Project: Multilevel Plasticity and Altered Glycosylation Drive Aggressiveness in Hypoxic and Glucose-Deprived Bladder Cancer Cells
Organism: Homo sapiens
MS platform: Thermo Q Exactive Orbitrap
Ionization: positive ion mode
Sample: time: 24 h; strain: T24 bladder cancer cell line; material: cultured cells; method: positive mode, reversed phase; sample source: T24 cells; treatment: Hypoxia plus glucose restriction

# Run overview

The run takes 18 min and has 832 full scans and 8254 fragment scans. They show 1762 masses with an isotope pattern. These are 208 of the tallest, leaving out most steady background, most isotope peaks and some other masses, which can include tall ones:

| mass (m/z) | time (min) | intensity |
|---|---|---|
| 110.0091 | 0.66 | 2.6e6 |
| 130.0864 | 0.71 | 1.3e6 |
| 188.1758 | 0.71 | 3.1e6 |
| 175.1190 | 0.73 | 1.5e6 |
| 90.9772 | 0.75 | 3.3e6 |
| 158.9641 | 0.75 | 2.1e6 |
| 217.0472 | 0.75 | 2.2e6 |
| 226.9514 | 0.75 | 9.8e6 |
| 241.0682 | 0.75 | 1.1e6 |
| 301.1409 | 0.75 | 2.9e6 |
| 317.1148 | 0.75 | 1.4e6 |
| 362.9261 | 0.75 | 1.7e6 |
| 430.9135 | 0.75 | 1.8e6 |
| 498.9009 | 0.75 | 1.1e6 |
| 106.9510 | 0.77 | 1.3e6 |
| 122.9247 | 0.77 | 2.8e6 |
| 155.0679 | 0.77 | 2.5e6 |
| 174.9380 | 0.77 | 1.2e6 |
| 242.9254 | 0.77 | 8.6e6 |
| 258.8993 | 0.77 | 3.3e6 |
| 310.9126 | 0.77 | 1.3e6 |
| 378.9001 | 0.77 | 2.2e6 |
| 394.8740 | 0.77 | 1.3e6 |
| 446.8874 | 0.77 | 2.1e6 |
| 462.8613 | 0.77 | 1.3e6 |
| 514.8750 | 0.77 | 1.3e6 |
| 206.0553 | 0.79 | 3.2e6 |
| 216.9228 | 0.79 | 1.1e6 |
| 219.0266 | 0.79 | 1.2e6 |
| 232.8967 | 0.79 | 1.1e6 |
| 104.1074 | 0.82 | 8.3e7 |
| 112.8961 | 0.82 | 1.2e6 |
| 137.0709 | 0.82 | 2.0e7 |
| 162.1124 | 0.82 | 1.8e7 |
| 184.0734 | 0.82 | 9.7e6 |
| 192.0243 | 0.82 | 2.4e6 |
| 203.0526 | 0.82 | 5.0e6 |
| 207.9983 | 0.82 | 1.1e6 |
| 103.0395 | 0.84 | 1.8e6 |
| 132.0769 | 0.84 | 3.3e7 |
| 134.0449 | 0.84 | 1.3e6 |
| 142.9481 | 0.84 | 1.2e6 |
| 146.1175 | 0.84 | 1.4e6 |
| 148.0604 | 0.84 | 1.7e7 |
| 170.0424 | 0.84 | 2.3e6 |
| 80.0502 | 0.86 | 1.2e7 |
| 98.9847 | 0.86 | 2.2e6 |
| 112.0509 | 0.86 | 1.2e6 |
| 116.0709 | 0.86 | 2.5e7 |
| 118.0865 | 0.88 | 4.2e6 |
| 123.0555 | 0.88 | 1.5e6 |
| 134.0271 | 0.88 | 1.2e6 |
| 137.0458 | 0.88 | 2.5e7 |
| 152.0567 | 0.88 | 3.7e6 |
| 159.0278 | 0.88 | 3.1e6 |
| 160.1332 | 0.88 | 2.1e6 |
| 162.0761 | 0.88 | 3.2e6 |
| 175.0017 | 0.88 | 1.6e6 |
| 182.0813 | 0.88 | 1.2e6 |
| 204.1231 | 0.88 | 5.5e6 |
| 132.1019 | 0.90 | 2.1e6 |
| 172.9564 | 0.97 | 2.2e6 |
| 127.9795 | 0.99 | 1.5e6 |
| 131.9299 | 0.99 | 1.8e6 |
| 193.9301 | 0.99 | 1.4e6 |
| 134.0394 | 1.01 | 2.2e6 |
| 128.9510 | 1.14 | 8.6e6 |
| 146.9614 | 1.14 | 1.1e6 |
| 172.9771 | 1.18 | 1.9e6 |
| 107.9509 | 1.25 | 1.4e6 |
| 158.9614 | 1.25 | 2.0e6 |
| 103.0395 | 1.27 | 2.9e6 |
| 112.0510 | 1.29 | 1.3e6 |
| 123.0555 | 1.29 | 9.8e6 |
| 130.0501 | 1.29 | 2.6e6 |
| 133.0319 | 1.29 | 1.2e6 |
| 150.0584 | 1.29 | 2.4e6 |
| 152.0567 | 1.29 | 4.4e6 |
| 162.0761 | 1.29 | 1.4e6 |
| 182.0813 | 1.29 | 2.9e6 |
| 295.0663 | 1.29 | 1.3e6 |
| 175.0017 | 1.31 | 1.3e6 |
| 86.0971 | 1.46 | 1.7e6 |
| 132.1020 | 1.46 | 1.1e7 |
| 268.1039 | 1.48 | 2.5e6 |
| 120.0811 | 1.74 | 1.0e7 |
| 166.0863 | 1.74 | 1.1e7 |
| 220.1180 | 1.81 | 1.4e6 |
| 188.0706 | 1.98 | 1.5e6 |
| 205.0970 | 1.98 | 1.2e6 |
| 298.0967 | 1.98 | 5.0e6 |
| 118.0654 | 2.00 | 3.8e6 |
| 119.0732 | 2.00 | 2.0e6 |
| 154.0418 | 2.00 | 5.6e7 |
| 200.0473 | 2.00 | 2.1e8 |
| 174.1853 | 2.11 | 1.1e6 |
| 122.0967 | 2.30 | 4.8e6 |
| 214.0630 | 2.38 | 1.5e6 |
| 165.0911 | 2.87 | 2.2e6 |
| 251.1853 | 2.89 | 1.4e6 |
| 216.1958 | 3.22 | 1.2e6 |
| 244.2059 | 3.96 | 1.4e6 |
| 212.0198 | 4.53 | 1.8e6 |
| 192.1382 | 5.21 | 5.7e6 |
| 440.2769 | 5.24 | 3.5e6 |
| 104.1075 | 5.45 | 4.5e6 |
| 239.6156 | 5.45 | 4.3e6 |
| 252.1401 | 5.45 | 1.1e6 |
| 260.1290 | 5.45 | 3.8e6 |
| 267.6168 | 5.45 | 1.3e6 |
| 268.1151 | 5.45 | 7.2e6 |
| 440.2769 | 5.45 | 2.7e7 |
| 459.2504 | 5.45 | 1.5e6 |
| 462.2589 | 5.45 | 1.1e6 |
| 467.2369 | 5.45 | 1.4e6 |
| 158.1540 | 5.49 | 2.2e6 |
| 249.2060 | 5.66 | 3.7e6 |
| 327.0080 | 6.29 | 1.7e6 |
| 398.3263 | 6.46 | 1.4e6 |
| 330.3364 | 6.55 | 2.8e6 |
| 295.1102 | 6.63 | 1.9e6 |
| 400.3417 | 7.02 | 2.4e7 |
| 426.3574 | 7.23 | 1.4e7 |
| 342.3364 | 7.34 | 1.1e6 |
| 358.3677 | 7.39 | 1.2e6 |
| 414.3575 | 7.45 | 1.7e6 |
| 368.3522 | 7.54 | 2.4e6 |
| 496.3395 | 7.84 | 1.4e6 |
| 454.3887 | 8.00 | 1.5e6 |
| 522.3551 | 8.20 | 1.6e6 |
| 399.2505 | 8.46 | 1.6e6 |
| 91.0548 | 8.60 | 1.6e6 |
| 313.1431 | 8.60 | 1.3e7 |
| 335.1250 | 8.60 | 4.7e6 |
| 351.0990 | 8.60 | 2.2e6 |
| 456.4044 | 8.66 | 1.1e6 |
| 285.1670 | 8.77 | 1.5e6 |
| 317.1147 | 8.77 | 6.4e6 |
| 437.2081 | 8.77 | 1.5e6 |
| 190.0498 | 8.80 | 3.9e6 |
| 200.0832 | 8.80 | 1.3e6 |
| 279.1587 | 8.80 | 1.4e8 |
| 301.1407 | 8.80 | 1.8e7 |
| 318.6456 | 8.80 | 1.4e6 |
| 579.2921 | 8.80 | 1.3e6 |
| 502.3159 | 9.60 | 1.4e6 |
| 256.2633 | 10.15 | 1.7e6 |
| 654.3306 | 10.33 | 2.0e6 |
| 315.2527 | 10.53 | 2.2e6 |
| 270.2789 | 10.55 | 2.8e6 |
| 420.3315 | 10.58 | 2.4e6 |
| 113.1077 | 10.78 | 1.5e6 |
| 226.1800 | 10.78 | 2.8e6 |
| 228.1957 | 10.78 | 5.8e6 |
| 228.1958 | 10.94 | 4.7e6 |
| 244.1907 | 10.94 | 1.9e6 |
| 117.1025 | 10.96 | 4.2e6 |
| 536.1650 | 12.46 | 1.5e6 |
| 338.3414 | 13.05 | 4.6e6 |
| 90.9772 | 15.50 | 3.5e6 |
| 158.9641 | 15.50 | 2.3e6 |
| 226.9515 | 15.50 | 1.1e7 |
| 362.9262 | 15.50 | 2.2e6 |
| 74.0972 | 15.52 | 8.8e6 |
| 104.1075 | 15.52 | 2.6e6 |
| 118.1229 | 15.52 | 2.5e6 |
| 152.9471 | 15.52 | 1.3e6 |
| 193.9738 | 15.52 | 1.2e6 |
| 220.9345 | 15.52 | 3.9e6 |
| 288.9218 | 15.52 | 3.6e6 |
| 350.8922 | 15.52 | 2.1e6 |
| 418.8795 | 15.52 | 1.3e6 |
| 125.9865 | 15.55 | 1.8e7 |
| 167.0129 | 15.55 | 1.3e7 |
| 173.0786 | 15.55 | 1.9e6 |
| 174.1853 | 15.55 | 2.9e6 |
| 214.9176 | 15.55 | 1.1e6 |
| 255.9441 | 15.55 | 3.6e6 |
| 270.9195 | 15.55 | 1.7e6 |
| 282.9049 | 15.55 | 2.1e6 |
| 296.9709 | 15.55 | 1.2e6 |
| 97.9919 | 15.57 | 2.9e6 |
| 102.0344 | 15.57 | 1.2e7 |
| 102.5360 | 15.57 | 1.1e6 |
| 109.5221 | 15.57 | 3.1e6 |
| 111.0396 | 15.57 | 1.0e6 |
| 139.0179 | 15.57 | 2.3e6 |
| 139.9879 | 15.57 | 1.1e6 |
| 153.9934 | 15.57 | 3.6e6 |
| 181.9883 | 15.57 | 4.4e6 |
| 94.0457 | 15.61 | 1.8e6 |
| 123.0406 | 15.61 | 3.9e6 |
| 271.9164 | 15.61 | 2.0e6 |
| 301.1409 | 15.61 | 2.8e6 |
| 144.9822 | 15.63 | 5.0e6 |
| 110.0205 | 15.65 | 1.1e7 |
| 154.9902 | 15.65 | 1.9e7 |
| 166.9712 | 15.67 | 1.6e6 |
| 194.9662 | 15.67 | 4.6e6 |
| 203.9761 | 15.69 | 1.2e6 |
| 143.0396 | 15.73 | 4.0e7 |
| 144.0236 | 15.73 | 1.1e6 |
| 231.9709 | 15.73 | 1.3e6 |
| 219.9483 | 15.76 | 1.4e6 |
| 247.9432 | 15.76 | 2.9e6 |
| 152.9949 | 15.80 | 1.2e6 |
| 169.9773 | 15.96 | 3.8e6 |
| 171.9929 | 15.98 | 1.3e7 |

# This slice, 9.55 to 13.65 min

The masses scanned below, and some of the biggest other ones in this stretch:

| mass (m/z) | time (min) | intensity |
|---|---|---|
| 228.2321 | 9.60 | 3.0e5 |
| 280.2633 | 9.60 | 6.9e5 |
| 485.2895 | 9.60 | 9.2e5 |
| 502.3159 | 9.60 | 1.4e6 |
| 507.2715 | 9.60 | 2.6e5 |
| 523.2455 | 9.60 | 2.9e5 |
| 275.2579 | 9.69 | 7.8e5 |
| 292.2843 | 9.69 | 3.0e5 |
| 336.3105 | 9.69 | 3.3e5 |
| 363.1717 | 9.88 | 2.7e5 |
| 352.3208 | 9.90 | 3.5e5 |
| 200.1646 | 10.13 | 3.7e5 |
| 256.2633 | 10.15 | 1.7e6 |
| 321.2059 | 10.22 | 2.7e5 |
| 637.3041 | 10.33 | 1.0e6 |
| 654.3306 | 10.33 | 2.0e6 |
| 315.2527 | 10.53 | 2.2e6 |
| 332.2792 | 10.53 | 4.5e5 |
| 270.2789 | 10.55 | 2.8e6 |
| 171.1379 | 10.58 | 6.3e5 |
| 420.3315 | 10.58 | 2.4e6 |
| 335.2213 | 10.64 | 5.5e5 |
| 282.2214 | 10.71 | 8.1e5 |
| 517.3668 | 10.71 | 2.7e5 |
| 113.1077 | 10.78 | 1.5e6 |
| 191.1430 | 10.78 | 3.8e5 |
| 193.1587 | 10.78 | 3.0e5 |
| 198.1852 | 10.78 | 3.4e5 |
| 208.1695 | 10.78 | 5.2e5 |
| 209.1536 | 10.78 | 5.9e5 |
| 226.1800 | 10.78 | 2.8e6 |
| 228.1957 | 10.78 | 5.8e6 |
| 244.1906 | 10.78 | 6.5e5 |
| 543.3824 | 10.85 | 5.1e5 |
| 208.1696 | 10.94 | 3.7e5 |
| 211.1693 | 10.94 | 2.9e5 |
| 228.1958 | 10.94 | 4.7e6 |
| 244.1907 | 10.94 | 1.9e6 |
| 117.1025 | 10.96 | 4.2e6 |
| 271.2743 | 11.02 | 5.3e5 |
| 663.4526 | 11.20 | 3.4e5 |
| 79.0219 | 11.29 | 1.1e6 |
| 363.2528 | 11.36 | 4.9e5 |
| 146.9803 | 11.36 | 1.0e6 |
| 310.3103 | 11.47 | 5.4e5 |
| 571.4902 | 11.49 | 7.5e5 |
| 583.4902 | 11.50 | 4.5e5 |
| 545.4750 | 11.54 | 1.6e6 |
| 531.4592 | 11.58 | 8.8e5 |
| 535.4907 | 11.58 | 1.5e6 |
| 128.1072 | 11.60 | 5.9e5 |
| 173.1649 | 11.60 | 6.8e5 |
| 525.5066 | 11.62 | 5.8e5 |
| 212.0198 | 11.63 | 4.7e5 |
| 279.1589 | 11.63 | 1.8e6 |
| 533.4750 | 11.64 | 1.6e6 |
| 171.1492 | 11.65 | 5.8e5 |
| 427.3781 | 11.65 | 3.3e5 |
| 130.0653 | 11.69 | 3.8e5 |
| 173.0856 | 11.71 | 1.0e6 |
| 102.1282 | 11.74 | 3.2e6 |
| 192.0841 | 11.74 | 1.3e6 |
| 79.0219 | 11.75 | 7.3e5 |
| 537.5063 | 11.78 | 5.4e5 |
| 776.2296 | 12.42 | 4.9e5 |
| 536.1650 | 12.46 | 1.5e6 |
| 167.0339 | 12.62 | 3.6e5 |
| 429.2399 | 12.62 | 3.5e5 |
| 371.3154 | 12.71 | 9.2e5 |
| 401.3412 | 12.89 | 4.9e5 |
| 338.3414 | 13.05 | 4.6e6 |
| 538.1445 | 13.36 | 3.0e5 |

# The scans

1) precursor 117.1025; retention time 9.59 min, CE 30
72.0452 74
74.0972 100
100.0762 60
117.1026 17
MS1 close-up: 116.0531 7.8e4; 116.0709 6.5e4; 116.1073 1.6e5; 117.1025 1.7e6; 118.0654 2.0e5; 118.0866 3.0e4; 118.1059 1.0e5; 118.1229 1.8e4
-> Likely 1,1-diethylurea, CCN(CC)C(N)=O (C5H12N2O, [M+H]+).
Peak formulas, by exact mass:
- m/z 117.1026 C5H13N2O+ (precursor)
- m/z 100.0762 C5H10NO+
- m/z 74.0972 C4H12N+
- m/z 72.0452 C3H6NO+
Possible structures for C5H12N2O [M+H]+ (probability):
- 1,1-diethylurea, CCN(CC)C(N)=O (0.75)
- not listed (0.25)

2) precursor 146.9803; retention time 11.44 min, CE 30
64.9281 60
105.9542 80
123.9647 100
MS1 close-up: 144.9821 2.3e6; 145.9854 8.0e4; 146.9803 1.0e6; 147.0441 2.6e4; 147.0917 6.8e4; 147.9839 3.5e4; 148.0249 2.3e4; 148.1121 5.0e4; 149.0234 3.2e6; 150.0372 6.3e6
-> Reads as inorganic or metal-containing ion.

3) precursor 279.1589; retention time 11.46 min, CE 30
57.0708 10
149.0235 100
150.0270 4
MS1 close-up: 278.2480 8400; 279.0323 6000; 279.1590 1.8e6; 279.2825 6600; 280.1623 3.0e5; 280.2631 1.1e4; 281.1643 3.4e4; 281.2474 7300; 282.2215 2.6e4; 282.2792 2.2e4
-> [M+H]+ of C16H22O4; a weak lead is Dibutyl phthalate, CCCCOC(=O)c1ccccc1C(=O)OCCCC or something close to it. Class: Benzene and substituted derivatives.
Peak formulas, by exact mass:
- m/z 149.0235 C8H5O3+
- m/z 57.0708 C4H9+

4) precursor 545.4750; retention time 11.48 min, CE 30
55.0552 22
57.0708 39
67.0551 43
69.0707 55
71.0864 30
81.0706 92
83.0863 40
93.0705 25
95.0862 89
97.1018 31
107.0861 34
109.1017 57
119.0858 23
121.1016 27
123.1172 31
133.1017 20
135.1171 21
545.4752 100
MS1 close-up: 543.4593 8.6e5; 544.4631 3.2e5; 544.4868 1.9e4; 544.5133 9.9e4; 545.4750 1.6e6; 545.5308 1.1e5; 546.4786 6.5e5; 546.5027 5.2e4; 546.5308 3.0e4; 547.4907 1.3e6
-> Small ions: 135.1171 C10H15+, 133.1017 C10H13+, 123.1172 C9H15+, 121.1016 C9H13+, 119.0858 C9H11+, 109.1017 C8H13+, 107.0861 C8H11+, 97.1018 C7H13+, 95.0862 C7H11+, 93.0705 C7H9+, 83.0863 C6H11+, 81.0706 C6H9+, 71.0864 C5H11+, 69.0707 C5H9+, 67.0551 C5H7+, 57.0708 C4H9+, 55.0552 C4H7+. Tentative formulas, best first: C32H65O6+, score 0.35; C36H65OS+, score 0.11.

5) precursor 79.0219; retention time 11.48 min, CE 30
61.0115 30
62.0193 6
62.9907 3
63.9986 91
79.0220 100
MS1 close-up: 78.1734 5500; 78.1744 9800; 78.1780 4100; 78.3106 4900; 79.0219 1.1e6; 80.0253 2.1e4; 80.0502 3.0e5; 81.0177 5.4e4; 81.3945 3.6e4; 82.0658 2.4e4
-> Tentative composition C2H7OS+.
Peak formulas, by exact mass:
- m/z 79.0220 C2H7OS+ (precursor)
- m/z 61.0115 C2H5S+
Possible structures for C2H6OS [M+H]+ (probability):
- Dimethyl sulfoxide, C[S+](C)[O-] (0.41)
- 2-Mercaptoethanol, OCCS (0.04)
- not listed (0.55)

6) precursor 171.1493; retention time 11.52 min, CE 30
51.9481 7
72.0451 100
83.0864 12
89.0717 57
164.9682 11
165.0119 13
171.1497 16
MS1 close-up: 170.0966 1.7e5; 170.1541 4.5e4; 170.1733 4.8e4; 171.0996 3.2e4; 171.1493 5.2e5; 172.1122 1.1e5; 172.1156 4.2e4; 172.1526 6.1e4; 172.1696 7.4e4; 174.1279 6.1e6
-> Likely formula C9H18N2O ([M+H]+, ion C9H19N2O+).
Peak formulas, by exact mass:
- m/z 171.1497 C9H19N2O+ (precursor)
- m/z 89.0717 C3H9N2O+
- m/z 83.0864 C6H11+
- m/z 72.0451 C3H6NO+
Possible structures for C9H18N2O [M+H]+ (probability):
- 3-Cyclohexyl-1,1-dimethylurea, CN(C)C(=O)NC1CCCCC1 (0.14)
- not listed (0.86)

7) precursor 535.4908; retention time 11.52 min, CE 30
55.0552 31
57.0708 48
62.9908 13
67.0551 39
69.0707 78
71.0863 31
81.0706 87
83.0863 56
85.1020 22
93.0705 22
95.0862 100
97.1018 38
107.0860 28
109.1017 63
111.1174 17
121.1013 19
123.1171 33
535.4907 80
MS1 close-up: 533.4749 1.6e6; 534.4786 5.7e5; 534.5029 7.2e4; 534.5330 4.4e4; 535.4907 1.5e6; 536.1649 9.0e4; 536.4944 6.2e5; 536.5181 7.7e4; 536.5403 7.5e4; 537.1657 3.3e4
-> Small ions: 123.1171 C9H15+, 121.1013 C9H13+, 111.1174 C8H15+, 109.1017 C8H13+, 107.0860 C8H11+, 97.1018 C7H13+, 95.0862 C7H11+, 93.0705 C7H9+, 85.1020 C6H13+, 83.0863 C6H11+, 81.0706 C6H9+, 71.0863 C5H11+, 69.0707 C5H9+, 67.0551 C5H7+, 57.0708 C4H9+, 55.0552 C4H7+. Tentative formulas, best first: C35H67OS+, score 0.42.

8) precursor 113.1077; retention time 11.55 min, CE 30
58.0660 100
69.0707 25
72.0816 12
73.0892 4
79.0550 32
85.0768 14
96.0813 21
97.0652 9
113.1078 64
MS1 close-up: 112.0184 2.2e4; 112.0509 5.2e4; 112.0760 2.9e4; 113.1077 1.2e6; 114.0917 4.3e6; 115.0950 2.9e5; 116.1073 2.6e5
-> Likely formula C6H12N2 ([M+H]+, ion C6H13N2+).
Peak formulas, by exact mass:
- m/z 113.1078 C6H13N2+ (precursor)
- m/z 96.0813 C6H10N+
- m/z 85.0768 C4H9N2+
- m/z 72.0816 C4H10N+
- m/z 69.0707 C5H9+
- m/z 58.0660 C3H8N+

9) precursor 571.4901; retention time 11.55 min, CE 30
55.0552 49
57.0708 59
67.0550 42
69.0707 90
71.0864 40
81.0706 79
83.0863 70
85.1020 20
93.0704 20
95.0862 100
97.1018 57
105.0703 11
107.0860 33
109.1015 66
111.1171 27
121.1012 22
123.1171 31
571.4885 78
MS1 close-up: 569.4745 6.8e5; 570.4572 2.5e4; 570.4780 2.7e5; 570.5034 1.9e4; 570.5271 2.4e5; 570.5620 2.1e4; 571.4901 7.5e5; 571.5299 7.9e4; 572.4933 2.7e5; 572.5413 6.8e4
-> Small ions: 123.1171 C9H15+, 121.1012 C9H13+, 111.1171 C8H15+, 109.1015 C8H13+, 107.0860 C8H11+, 105.0703 C8H9+, 97.1018 C7H13+, 95.0862 C7H11+, 93.0704 C7H9+, 85.1020 C6H13+, 83.0863 C6H11+, 81.0706 C6H9+, 71.0864 C5H11+, 69.0707 C5H9+, 67.0550 C5H7+, 57.0708 C4H9+, 55.0552 C4H7+.

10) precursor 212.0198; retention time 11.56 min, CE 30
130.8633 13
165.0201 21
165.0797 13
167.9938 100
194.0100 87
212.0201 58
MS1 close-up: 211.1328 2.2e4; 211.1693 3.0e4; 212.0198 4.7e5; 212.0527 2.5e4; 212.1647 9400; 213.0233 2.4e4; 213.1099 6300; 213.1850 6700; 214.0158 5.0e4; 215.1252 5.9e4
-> [M+H]+ of C9H9NOS2; best candidate, uncertain: 2-(1,3-benzothiazol-2-ylsulfanyl)ethanol, OCCSc1nc2ccccc2s1. A better scan would help confirm this.
Peak formulas, by exact mass:
- m/z 212.0201 C9H10NOS2+ (precursor)
- m/z 194.0100 C9H8NS2+
- m/z 167.9938 C7H6NS2+
Possible structures for C9H9NOS2 [M+H]+ (probability):
- 2-(1,3-benzothiazol-2-ylsulfanyl)ethanol, OCCSc1nc2ccccc2s1 (0.56)
- not listed (0.44)

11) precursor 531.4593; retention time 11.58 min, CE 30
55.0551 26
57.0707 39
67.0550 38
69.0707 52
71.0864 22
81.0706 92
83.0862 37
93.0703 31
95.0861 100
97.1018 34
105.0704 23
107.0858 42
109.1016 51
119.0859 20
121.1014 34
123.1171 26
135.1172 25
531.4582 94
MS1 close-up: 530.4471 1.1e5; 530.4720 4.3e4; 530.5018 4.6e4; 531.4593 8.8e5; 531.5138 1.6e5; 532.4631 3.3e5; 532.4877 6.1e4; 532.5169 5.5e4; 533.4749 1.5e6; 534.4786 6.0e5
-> Small ions: 135.1172 C10H15+, 123.1171 C9H15+, 121.1014 C9H13+, 119.0859 C9H11+, 109.1016 C8H13+, 107.0858 C8H11+, 105.0704 C8H9+, 97.1018 C7H13+, 95.0861 C7H11+, 93.0703 C7H9+, 83.0862 C6H11+, 81.0706 C6H9+, 71.0864 C5H11+, 69.0707 C5H9+, 67.0550 C5H7+, 57.0707 C4H9+, 55.0551 C4H7+. Tentative formulas, best first: C31H63O6+, score 0.28; C35H63OS+, score 0.14.

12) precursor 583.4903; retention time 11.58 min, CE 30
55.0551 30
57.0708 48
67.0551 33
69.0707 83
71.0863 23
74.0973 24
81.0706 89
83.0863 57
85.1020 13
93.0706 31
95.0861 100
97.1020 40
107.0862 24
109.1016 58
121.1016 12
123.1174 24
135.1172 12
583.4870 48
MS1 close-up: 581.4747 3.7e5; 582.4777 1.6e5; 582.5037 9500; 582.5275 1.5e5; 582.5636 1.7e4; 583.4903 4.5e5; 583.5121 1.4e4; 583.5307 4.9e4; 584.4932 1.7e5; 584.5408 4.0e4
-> Small ions: 135.1172 C10H15+, 123.1174 C9H15+, 121.1016 C9H13+, 109.1016 C8H13+, 107.0862 C8H11+, 97.1020 C7H13+, 95.0861 C7H11+, 93.0706 C7H9+, 85.1020 C6H13+, 83.0863 C6H11+, 81.0706 C6H9+, 74.0973 C4H12N+, 71.0863 C5H11+, 69.0707 C5H9+, 67.0551 C5H7+, 57.0708 C4H9+, 55.0551 C4H7+.

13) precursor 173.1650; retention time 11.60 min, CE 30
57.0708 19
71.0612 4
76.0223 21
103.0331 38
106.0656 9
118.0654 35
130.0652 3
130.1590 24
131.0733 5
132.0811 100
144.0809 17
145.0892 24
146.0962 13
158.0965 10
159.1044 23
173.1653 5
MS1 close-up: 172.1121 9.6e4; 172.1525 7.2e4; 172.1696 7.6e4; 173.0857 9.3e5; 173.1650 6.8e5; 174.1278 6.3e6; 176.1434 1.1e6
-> Tentative composition C9H21N2O+. This spectrum alone may not be enough to confirm it. Much of the strong signal is not assigned to this ion. The spectrum may be mixed.

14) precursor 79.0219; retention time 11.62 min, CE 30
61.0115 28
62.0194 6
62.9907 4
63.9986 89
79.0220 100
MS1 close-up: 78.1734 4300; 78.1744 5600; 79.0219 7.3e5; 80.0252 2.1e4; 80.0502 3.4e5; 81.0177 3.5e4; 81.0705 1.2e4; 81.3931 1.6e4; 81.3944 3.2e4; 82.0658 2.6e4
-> Tentative composition C2H7OS+.
Peak formulas, by exact mass:
- m/z 79.0220 C2H7OS+ (precursor)
- m/z 61.0115 C2H5S+
Possible structures for C2H6OS [M+H]+ (probability):
- Dimethyl sulfoxide, C[S+](C)[O-] (0.41)
- 2-Mercaptoethanol, OCCS (0.04)
- not listed (0.55)

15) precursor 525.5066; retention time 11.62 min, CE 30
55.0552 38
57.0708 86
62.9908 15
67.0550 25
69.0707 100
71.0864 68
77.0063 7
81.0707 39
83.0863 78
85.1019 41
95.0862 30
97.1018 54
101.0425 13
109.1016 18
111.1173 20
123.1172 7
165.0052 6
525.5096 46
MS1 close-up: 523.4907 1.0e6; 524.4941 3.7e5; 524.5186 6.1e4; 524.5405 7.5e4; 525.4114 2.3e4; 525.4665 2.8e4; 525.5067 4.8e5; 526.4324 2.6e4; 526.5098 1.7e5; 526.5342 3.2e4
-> Tentative composition C34H69OS+.
Peak formulas, by exact mass:
- m/z 525.5096 C34H69OS+ (precursor)
- m/z 123.1172 C9H15+
- m/z 111.1173 C8H15+
- m/z 109.1016 C8H13+
- m/z 101.0425 C5H9S+
- m/z 97.1018 C7H13+
- m/z 95.0862 C7H11+
- m/z 85.1019 C6H13+
- m/z 83.0863 C6H11+
- m/z 81.0707 C6H9+
- m/z 77.0063 C2H5OS+
- m/z 71.0864 C5H11+
- m/z 69.0707 C5H9+
- m/z 67.0550 C5H7+
- m/z 62.9908 CH3OS+
- m/z 57.0708 C4H9+
- m/z 55.0552 C4H7+

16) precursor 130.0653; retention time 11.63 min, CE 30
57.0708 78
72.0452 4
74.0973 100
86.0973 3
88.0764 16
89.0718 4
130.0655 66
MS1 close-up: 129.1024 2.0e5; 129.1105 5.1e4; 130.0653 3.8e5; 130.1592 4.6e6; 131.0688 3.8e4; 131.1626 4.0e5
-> Small ions: 57.0708 C4H9+. The spectrum may be mixed.

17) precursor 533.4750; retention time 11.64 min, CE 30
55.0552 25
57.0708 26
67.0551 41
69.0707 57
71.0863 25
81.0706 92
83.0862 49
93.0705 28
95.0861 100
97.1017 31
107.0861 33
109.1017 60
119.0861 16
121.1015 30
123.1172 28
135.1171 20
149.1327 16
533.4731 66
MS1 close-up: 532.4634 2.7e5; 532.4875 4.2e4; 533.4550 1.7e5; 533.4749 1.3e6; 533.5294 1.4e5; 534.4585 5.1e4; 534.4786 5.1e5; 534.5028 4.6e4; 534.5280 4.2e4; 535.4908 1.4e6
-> Small ions: 149.1327 C11H17+, 135.1171 C10H15+, 123.1172 C9H15+, 121.1015 C9H13+, 119.0861 C9H11+, 109.1017 C8H13+, 107.0861 C8H11+, 97.1017 C7H13+, 95.0861 C7H11+, 93.0705 C7H9+, 83.0862 C6H11+, 81.0706 C6H9+, 71.0863 C5H11+, 69.0707 C5H9+, 67.0551 C5H7+, 57.0708 C4H9+, 55.0552 C4H7+. Tentative formulas, best first: C31H65O6+, score 0.27; C35H65OS+, score 0.12.

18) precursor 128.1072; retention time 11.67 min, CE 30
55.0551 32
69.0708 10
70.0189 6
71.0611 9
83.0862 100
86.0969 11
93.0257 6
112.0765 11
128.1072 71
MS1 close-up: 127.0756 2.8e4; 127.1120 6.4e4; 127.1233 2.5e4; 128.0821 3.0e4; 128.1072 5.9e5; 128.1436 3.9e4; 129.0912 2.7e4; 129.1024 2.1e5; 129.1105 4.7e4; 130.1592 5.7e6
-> [M+H]+ of C7H13NO; best candidate, uncertain: N-Cyclohexylformamide, O=CNC1CCCCC1.
Peak formulas, by exact mass:
- m/z 128.1072 C7H14NO+ (precursor)
- m/z 112.0765 C6H10NO+
- m/z 86.0969 C5H12N+
- m/z 83.0862 C6H11+
- m/z 69.0708 C5H9+
- m/z 55.0551 C4H7+
Possible structures for C7H13NO [M+H]+ (probability):
- N-Cyclohexylformamide, O=CNC1CCCCC1 (0.54)
- Cyclohexanecarboxamide, NC(=O)C1CCCCC1 (0.04)
- not listed (0.42)

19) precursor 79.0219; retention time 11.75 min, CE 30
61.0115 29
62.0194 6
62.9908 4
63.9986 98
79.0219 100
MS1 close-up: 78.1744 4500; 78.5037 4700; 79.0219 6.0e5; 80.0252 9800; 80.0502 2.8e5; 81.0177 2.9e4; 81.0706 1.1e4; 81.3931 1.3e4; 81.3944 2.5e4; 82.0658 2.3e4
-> Tentative composition C2H7OS+.
Peak formulas, by exact mass:
- m/z 79.0219 C2H7OS+ (precursor)
- m/z 61.0115 C2H5S+
Possible structures for C2H6OS [M+H]+ (probability):
- Dimethyl sulfoxide, C[S+](C)[O-] (0.41)
- 2-Mercaptoethanol, OCCS (0.04)
- not listed (0.55)

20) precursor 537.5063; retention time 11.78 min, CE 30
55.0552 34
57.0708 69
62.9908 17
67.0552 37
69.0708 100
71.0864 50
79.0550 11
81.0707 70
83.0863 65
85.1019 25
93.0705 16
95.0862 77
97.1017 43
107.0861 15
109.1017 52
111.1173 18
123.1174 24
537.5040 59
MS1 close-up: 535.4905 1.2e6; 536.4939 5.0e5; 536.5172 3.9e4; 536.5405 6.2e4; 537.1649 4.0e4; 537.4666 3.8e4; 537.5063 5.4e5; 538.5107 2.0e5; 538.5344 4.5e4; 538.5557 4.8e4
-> Small ions: 123.1174 C9H15+, 111.1173 C8H15+, 109.1017 C8H13+, 107.0861 C8H11+, 97.1017 C7H13+, 95.0862 C7H11+, 93.0705 C7H9+, 85.1019 C6H13+, 83.0863 C6H11+, 81.0707 C6H9+, 79.0550 C6H7+, 71.0864 C5H11+, 69.0708 C5H9+, 67.0552 C5H7+, 57.0708 C4H9+, 55.0552 C4H7+. Tentative formulas, best first: C35H69OS+, score 0.42.

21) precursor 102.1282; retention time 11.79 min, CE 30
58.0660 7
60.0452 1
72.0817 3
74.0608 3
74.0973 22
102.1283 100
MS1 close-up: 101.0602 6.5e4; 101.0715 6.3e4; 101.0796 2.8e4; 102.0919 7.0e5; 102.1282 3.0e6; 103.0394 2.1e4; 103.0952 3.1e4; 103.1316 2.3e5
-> Likely Triethylamine, CCN(CC)CC (C6H15N, [M+H]+). Class: Organonitrogen compounds.
Peak formulas, by exact mass:
- m/z 102.1283 C6H16N+ (precursor)
- m/z 74.0973 C4H12N+
- m/z 72.0817 C4H10N+
- m/z 58.0660 C3H8N+
Possible structures for C6H15N [M+H]+ (probability):
- Triethylamine, CCN(CC)CC (0.76)
- not listed (0.24)

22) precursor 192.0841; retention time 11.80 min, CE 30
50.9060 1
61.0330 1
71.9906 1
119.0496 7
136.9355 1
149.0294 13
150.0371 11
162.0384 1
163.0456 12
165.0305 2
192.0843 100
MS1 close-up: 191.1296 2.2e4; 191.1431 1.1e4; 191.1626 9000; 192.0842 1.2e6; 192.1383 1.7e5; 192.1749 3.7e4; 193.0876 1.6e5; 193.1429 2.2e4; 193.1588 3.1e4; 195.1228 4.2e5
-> The ion is C11H14NS+. A better scan would help confirm this.
Peak formulas, by exact mass:
- m/z 192.0843 C11H14NS+ (precursor)
- m/z 163.0456 C9H9NS+•
- m/z 162.0384 C9H8NS+
- m/z 150.0371 C8H8NS+
- m/z 149.0294 C8H7NS+•
- m/z 71.9906 C2H2NS+

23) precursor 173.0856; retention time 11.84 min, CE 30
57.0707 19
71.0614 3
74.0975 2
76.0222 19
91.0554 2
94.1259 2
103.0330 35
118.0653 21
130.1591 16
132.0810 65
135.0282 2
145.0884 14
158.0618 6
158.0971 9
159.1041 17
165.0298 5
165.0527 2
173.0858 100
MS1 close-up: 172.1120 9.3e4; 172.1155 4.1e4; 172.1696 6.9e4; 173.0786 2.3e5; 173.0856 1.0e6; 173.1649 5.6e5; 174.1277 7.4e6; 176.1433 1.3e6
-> Tentative composition C6H13N4S+.

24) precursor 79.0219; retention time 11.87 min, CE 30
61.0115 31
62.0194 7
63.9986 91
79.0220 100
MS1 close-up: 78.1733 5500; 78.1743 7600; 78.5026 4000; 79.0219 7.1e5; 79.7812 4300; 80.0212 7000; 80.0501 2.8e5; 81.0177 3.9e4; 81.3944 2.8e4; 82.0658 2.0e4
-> Tentative composition C2H7OS+.
Peak formulas, by exact mass:
- m/z 79.0220 C2H7OS+ (precursor)
- m/z 61.0115 C2H5S+
Possible structures for C2H6OS [M+H]+ (probability):
- Dimethyl sulfoxide, C[S+](C)[O-] (0.41)
- 2-Mercaptoethanol, OCCS (0.04)
- not listed (0.55)

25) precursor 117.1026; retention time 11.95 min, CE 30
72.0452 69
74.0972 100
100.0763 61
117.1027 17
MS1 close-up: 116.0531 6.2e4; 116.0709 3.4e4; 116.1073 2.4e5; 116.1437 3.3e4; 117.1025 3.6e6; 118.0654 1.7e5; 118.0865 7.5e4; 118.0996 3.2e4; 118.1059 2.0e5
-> Likely 1,1-diethylurea, CCN(CC)C(N)=O (C5H12N2O, [M+H]+). Class: Organic carbonic acids and derivatives.
Peak formulas, by exact mass:
- m/z 117.1027 C5H13N2O+ (precursor)
- m/z 100.0763 C5H10NO+
- m/z 74.0972 C4H12N+
- m/z 72.0452 C3H6NO+
Possible structures for C5H12N2O [M+H]+ (probability):
- 1,1-diethylurea, CCN(CC)C(N)=O (0.75)
- not listed (0.25)

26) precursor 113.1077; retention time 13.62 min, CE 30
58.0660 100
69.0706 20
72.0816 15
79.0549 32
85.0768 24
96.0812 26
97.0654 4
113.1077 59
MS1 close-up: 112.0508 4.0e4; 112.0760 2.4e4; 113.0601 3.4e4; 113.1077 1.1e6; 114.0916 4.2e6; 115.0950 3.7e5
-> Likely formula C6H12N2 ([M+H]+, ion C6H13N2+).
Peak formulas, by exact mass:
- m/z 113.1077 C6H13N2+ (precursor)
- m/z 96.0812 C6H10N+
- m/z 85.0768 C4H9N2+
- m/z 72.0816 C4H10N+
- m/z 69.0706 C5H9+
- m/z 58.0660 C3H8N+

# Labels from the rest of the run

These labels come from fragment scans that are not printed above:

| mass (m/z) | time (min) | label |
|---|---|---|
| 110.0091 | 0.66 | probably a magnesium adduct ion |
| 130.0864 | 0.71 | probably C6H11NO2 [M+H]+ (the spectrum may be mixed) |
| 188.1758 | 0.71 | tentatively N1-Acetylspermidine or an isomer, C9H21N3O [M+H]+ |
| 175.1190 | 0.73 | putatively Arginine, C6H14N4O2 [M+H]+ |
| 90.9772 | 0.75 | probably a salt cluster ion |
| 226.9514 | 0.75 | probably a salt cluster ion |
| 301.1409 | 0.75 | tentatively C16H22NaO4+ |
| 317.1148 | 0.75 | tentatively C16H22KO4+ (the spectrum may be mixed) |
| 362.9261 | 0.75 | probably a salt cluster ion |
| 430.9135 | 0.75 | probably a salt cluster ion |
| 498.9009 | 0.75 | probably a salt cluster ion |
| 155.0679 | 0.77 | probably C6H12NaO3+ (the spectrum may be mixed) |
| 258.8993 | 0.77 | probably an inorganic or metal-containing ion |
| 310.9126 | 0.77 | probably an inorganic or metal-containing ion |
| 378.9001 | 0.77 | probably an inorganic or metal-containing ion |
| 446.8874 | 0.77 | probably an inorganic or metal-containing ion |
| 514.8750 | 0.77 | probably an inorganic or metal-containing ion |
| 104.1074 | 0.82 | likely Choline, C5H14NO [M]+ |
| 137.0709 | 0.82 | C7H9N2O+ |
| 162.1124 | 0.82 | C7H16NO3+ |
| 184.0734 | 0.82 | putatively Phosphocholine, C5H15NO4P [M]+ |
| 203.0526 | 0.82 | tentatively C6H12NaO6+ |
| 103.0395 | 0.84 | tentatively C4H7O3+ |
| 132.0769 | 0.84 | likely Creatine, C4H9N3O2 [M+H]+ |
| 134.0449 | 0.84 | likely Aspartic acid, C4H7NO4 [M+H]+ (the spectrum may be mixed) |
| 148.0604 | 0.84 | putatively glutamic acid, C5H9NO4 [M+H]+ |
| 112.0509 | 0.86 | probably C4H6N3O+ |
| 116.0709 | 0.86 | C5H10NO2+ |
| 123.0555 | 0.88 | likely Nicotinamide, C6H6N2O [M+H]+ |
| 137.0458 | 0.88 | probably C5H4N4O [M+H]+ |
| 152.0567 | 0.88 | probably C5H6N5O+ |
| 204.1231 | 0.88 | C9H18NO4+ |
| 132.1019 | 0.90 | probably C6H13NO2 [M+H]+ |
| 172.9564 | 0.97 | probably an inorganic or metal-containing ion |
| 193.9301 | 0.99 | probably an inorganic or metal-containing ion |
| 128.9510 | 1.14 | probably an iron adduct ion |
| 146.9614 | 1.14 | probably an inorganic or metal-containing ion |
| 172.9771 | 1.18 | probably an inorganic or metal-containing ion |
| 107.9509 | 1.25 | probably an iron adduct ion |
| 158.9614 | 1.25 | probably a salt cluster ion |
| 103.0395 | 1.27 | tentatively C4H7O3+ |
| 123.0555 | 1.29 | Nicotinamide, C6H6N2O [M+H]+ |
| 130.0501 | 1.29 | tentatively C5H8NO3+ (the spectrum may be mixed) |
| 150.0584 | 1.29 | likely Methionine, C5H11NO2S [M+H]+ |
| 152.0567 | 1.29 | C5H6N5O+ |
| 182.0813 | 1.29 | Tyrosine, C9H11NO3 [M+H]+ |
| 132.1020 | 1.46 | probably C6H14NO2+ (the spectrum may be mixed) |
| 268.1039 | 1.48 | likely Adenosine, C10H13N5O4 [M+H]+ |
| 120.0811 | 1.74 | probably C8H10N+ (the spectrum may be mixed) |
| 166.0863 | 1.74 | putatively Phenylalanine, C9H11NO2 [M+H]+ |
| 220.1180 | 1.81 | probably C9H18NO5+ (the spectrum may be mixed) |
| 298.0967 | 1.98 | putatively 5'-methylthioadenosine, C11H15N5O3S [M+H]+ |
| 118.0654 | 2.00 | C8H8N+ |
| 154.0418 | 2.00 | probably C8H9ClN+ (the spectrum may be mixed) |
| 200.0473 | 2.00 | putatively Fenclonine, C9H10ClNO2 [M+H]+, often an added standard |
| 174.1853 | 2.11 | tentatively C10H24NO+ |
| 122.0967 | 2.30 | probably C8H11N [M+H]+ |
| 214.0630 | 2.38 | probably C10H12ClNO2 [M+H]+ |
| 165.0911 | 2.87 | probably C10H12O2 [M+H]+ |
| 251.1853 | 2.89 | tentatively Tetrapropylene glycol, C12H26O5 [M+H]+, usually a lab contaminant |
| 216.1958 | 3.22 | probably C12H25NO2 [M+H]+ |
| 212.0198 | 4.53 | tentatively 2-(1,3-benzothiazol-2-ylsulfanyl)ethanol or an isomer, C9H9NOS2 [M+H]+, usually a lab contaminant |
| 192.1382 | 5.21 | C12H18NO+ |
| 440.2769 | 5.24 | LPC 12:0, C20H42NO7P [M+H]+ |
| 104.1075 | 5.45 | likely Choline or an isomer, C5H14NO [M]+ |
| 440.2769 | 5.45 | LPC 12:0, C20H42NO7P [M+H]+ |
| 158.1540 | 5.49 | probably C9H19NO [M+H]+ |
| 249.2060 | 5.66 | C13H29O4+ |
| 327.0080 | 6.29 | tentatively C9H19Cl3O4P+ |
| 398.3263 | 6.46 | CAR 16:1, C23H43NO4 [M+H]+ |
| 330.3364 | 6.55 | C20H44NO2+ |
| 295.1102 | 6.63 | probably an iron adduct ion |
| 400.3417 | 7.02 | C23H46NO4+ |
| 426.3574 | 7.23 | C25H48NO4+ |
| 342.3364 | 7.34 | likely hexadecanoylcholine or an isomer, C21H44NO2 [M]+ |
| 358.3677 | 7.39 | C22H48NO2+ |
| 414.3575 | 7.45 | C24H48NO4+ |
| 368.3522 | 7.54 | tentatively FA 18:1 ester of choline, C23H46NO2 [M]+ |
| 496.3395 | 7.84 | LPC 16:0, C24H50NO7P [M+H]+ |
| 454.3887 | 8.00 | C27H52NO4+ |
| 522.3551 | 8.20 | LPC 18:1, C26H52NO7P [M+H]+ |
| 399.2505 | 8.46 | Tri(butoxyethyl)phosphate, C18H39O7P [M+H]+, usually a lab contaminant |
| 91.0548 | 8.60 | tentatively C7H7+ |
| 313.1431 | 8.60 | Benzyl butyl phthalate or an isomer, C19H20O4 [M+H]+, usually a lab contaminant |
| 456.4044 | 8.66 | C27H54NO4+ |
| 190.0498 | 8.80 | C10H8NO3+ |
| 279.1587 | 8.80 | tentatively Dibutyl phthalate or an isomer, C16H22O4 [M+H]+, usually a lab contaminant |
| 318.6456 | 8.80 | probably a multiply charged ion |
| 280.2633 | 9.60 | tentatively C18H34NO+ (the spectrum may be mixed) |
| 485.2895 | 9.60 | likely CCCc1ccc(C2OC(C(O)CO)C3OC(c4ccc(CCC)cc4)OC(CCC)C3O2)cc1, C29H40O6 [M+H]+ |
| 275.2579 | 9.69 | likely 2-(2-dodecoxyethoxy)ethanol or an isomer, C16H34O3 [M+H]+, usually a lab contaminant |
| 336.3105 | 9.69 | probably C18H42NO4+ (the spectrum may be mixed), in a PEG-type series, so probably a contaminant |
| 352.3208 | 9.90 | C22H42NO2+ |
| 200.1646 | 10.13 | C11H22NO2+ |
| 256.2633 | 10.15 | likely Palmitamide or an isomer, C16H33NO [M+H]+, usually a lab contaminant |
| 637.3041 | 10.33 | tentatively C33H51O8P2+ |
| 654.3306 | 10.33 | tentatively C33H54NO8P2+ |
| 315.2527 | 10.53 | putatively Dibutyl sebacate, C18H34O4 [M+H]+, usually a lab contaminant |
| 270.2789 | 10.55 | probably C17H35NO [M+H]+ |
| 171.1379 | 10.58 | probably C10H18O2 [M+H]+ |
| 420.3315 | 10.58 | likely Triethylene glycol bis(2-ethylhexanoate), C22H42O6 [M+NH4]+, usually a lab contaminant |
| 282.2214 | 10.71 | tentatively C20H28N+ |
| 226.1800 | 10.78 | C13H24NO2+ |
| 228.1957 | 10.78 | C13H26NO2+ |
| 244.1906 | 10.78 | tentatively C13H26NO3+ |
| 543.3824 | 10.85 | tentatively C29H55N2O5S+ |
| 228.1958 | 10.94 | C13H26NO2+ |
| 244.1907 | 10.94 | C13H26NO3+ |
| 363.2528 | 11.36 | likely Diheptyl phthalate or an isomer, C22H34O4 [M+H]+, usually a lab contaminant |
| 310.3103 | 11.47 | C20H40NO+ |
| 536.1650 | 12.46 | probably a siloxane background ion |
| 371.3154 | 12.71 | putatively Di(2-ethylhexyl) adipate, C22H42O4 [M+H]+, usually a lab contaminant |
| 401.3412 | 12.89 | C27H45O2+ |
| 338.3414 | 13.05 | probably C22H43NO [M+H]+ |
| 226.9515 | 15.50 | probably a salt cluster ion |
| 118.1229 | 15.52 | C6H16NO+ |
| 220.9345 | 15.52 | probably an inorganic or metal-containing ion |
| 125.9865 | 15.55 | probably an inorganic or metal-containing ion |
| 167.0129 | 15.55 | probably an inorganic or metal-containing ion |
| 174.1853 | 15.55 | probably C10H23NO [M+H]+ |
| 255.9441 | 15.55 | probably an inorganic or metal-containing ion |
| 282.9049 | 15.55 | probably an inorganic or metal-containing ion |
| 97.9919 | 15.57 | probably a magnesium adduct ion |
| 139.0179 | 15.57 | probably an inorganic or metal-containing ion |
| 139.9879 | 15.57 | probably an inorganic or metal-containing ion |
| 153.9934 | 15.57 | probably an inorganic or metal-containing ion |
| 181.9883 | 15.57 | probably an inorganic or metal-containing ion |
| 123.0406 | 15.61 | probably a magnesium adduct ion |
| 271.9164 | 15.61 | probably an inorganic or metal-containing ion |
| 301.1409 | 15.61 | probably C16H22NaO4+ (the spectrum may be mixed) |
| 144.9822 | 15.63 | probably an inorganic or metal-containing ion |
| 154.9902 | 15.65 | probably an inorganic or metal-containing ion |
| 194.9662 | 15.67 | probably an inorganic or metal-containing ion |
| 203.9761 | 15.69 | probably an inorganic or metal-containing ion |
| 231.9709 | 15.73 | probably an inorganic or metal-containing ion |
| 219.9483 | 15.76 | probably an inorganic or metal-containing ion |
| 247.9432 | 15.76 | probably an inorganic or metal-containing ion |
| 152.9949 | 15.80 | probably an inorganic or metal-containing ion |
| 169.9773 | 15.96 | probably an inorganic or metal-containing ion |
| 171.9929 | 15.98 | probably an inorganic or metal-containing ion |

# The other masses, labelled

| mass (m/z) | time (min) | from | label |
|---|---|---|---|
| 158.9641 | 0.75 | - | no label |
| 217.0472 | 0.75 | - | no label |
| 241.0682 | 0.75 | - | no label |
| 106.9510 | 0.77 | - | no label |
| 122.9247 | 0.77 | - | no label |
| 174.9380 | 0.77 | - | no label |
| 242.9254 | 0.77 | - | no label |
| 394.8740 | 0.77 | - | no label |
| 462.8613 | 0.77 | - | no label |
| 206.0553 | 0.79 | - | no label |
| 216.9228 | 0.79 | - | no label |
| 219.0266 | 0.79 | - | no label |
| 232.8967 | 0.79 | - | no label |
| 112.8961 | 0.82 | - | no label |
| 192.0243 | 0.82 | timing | probably [M+2Na-H]+ of the molecule that gives 148.0604 (putatively glutamic acid) |
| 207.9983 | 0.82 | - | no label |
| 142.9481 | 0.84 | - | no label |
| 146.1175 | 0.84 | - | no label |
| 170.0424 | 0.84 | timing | probably [M+Na]+ of the molecule that gives 148.0604 (putatively glutamic acid) |
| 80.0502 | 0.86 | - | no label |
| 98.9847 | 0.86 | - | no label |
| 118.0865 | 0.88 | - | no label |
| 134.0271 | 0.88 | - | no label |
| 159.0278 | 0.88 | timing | probably [M+Na]+ of the molecule that gives 137.0458 (C5H4N4O) |
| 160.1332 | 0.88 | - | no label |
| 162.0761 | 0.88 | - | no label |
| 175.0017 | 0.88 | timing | probably [M+K]+ of the molecule that gives 137.0458 (C5H4N4O) |
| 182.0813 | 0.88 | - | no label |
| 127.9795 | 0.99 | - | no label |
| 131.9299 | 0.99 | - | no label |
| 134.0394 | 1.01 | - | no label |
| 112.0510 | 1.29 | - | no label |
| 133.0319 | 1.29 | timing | probably [M+H-NH3]+ of the molecule that gives 150.0584 (likely Methionine) |
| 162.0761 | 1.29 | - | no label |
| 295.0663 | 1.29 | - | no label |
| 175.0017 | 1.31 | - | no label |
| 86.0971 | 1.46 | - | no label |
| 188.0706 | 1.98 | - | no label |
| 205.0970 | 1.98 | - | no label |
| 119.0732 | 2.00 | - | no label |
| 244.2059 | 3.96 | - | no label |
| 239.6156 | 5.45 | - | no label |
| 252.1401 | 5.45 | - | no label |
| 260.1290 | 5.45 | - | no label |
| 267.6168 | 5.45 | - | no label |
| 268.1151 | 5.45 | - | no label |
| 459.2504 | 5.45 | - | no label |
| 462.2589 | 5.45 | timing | probably [M+Na]+ of the molecule that gives 440.2769 (LPC 12:0) |
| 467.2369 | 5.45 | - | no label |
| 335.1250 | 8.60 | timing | probably [M+Na]+ of the molecule that gives 313.1431 (Benzyl butyl phthalate or an isomer), usually a lab contaminant |
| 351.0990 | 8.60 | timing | probably [M+K]+ of the molecule that gives 313.1431 (Benzyl butyl phthalate or an isomer), usually a lab contaminant |
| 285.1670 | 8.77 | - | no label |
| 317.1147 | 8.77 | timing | probably [M+K]+ of the molecule that gives 279.1587 (tentatively Dibutyl phthalate or an isomer), usually a lab contaminant |
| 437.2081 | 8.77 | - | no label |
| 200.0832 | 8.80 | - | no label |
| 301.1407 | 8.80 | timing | probably [M+Na]+ of the molecule that gives 279.1587 (tentatively Dibutyl phthalate or an isomer), usually a lab contaminant |
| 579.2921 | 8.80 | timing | probably [2M+Na]+ of the molecule that gives 279.1587 (tentatively Dibutyl phthalate or an isomer), usually a lab contaminant |
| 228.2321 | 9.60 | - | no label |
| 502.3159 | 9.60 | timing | probably [M+NH4]+ of the molecule that gives 485.2895 (C29H40O6) |
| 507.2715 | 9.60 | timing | probably [M+Na]+ of the molecule that gives 485.2895 (C29H40O6) |
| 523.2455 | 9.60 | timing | probably [M+K]+ of the molecule that gives 485.2895 (C29H40O6) |
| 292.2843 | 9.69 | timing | probably [M+NH4]+ of the molecule that gives 275.2579 (likely 2-(2-dodecoxyethoxy)ethanol or an isomer), usually a lab contaminant |
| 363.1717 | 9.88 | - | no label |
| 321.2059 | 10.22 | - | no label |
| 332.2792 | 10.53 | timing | probably [M+NH4]+ of the molecule that gives 315.2527 (putatively Dibutyl sebacate), usually a lab contaminant |
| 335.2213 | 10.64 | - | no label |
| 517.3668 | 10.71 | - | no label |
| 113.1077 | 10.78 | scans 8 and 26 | probably C6H12N2 [M+H]+ |
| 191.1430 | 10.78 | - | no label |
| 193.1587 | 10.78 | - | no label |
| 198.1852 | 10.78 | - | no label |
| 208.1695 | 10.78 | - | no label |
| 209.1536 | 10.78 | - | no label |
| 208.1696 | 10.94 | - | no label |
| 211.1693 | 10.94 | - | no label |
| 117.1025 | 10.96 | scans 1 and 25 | likely 1,1-diethylurea, C5H12N2O [M+H]+, usually a lab contaminant |
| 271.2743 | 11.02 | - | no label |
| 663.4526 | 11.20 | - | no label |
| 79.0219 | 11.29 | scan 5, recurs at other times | tentatively C2H7OS+ (perhaps background, or a peak's tail) |
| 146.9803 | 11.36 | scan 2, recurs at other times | probably an inorganic or metal-containing ion (perhaps background, or a peak's tail) |
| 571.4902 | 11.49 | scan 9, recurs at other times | no label (perhaps background, or a peak's tail) |
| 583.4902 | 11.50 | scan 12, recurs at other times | no label (perhaps background, or a peak's tail) |
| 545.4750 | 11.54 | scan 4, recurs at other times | no label (perhaps background, or a peak's tail) |
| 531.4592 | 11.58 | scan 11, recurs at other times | no label (perhaps background, or a peak's tail) |
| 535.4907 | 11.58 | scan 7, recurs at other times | no label (perhaps background, or a peak's tail) |
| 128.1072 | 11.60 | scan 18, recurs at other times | tentatively N-Cyclohexylformamide, C7H13NO [M+H]+ (perhaps background, or a peak's tail) |
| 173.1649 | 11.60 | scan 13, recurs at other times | tentatively C9H21N2O+ (the spectrum may be mixed) (perhaps background, or a peak's tail) |
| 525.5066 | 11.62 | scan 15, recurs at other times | tentatively C34H69OS+ (perhaps background, or a peak's tail) |
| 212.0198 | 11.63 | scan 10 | tentatively 2-(1,3-benzothiazol-2-ylsulfanyl)ethanol, C9H9NOS2 [M+H]+, usually a lab contaminant |
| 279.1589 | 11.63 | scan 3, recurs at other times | tentatively Dibutyl phthalate or an isomer, C16H22O4 [M+H]+, usually a lab contaminant (perhaps background, or a peak's tail) |
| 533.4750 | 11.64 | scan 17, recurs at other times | no label (perhaps background, or a peak's tail) |
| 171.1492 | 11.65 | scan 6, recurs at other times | probably C9H18N2O [M+H]+ (perhaps background, or a peak's tail) |
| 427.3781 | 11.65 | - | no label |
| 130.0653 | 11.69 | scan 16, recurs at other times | no label (perhaps background, or a peak's tail) |
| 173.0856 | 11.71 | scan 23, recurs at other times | tentatively C6H13N4S+ (perhaps background, or a peak's tail) |
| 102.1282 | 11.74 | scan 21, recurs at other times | likely Triethylamine, C6H15N [M+H]+, usually a lab contaminant (perhaps background, or a peak's tail) |
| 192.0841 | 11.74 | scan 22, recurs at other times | probably C11H14NS+ (perhaps background, or a peak's tail) |
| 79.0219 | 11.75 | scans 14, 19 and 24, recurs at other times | tentatively C2H7OS+ (perhaps background, or a peak's tail) |
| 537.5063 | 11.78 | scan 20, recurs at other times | no label (perhaps background, or a peak's tail) |
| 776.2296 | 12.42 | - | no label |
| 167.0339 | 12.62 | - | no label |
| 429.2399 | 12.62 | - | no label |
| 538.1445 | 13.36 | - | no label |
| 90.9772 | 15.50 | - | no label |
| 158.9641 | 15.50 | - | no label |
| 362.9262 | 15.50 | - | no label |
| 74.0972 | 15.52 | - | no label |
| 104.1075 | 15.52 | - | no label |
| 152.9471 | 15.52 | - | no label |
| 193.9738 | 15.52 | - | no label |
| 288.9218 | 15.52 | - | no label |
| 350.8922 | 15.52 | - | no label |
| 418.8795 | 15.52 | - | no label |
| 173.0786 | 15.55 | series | probably an ethoxylated polymer, one of a series with steps of C2H4O |
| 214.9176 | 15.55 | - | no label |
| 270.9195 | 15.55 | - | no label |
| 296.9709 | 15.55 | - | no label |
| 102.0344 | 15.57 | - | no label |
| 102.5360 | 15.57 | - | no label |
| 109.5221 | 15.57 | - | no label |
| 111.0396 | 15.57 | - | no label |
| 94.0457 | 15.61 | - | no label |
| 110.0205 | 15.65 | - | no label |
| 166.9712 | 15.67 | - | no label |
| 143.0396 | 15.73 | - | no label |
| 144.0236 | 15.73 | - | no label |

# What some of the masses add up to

- At 0.84 min, 3 masses probably come from one molecule, putatively glutamic acid (C5H9NO4): 148.0604 [M+H]+, 170.0424 [M+Na]+ and 192.0243 [M+2Na-H]+.
- At 0.88 min, 3 masses probably come from one molecule, C5H4N4O: 137.0458 [M+H]+, 159.0278 [M+Na]+ and 175.0017 [M+K]+.
- At 1.29 min, 2 masses probably come from one molecule, likely Methionine (C5H11NO2S): 150.0584 [M+H]+ and 133.0319 [M+H-NH3]+.
- At 5.45 min, 2 masses probably come from one molecule, LPC 12:0 (C20H42NO7P): 440.2769 [M+H]+ and 462.2589 [M+Na]+.
- At 8.60 min, 3 masses probably come from one molecule, Benzyl butyl phthalate or an isomer (C19H20O4), usually a lab contaminant: 313.1431 [M+H]+, 335.1250 [M+Na]+ and 351.0990 [M+K]+.
- At 8.80 min, 4 masses probably come from one molecule, tentatively Dibutyl phthalate or an isomer (C16H22O4), usually a lab contaminant: 279.1587 [M+H]+, 301.1407 [M+Na]+, 317.1147 [M+K]+ and 579.2921 [2M+Na]+.
- At 9.60 min, 4 masses probably come from one molecule, likely CCCc1ccc(C2OC(C(O)CO)C3OC(c4ccc(CCC)cc4)OC(CCC)C3O2)cc1 (C29H40O6): 485.2895 [M+H]+, 507.2715 [M+Na]+, 502.3159 [M+NH4]+ and 523.2455 [M+K]+.
- At 9.69 min, 2 masses probably come from one molecule, likely 2-(2-dodecoxyethoxy)ethanol or an isomer (C16H34O3), usually a lab contaminant: 275.2579 [M+H]+ and 292.2843 [M+NH4]+.
- At 10.53 min, 2 masses probably come from one molecule, putatively Dibutyl sebacate (C18H34O4), usually a lab contaminant: 315.2527 [M+H]+ and 332.2792 [M+NH4]+.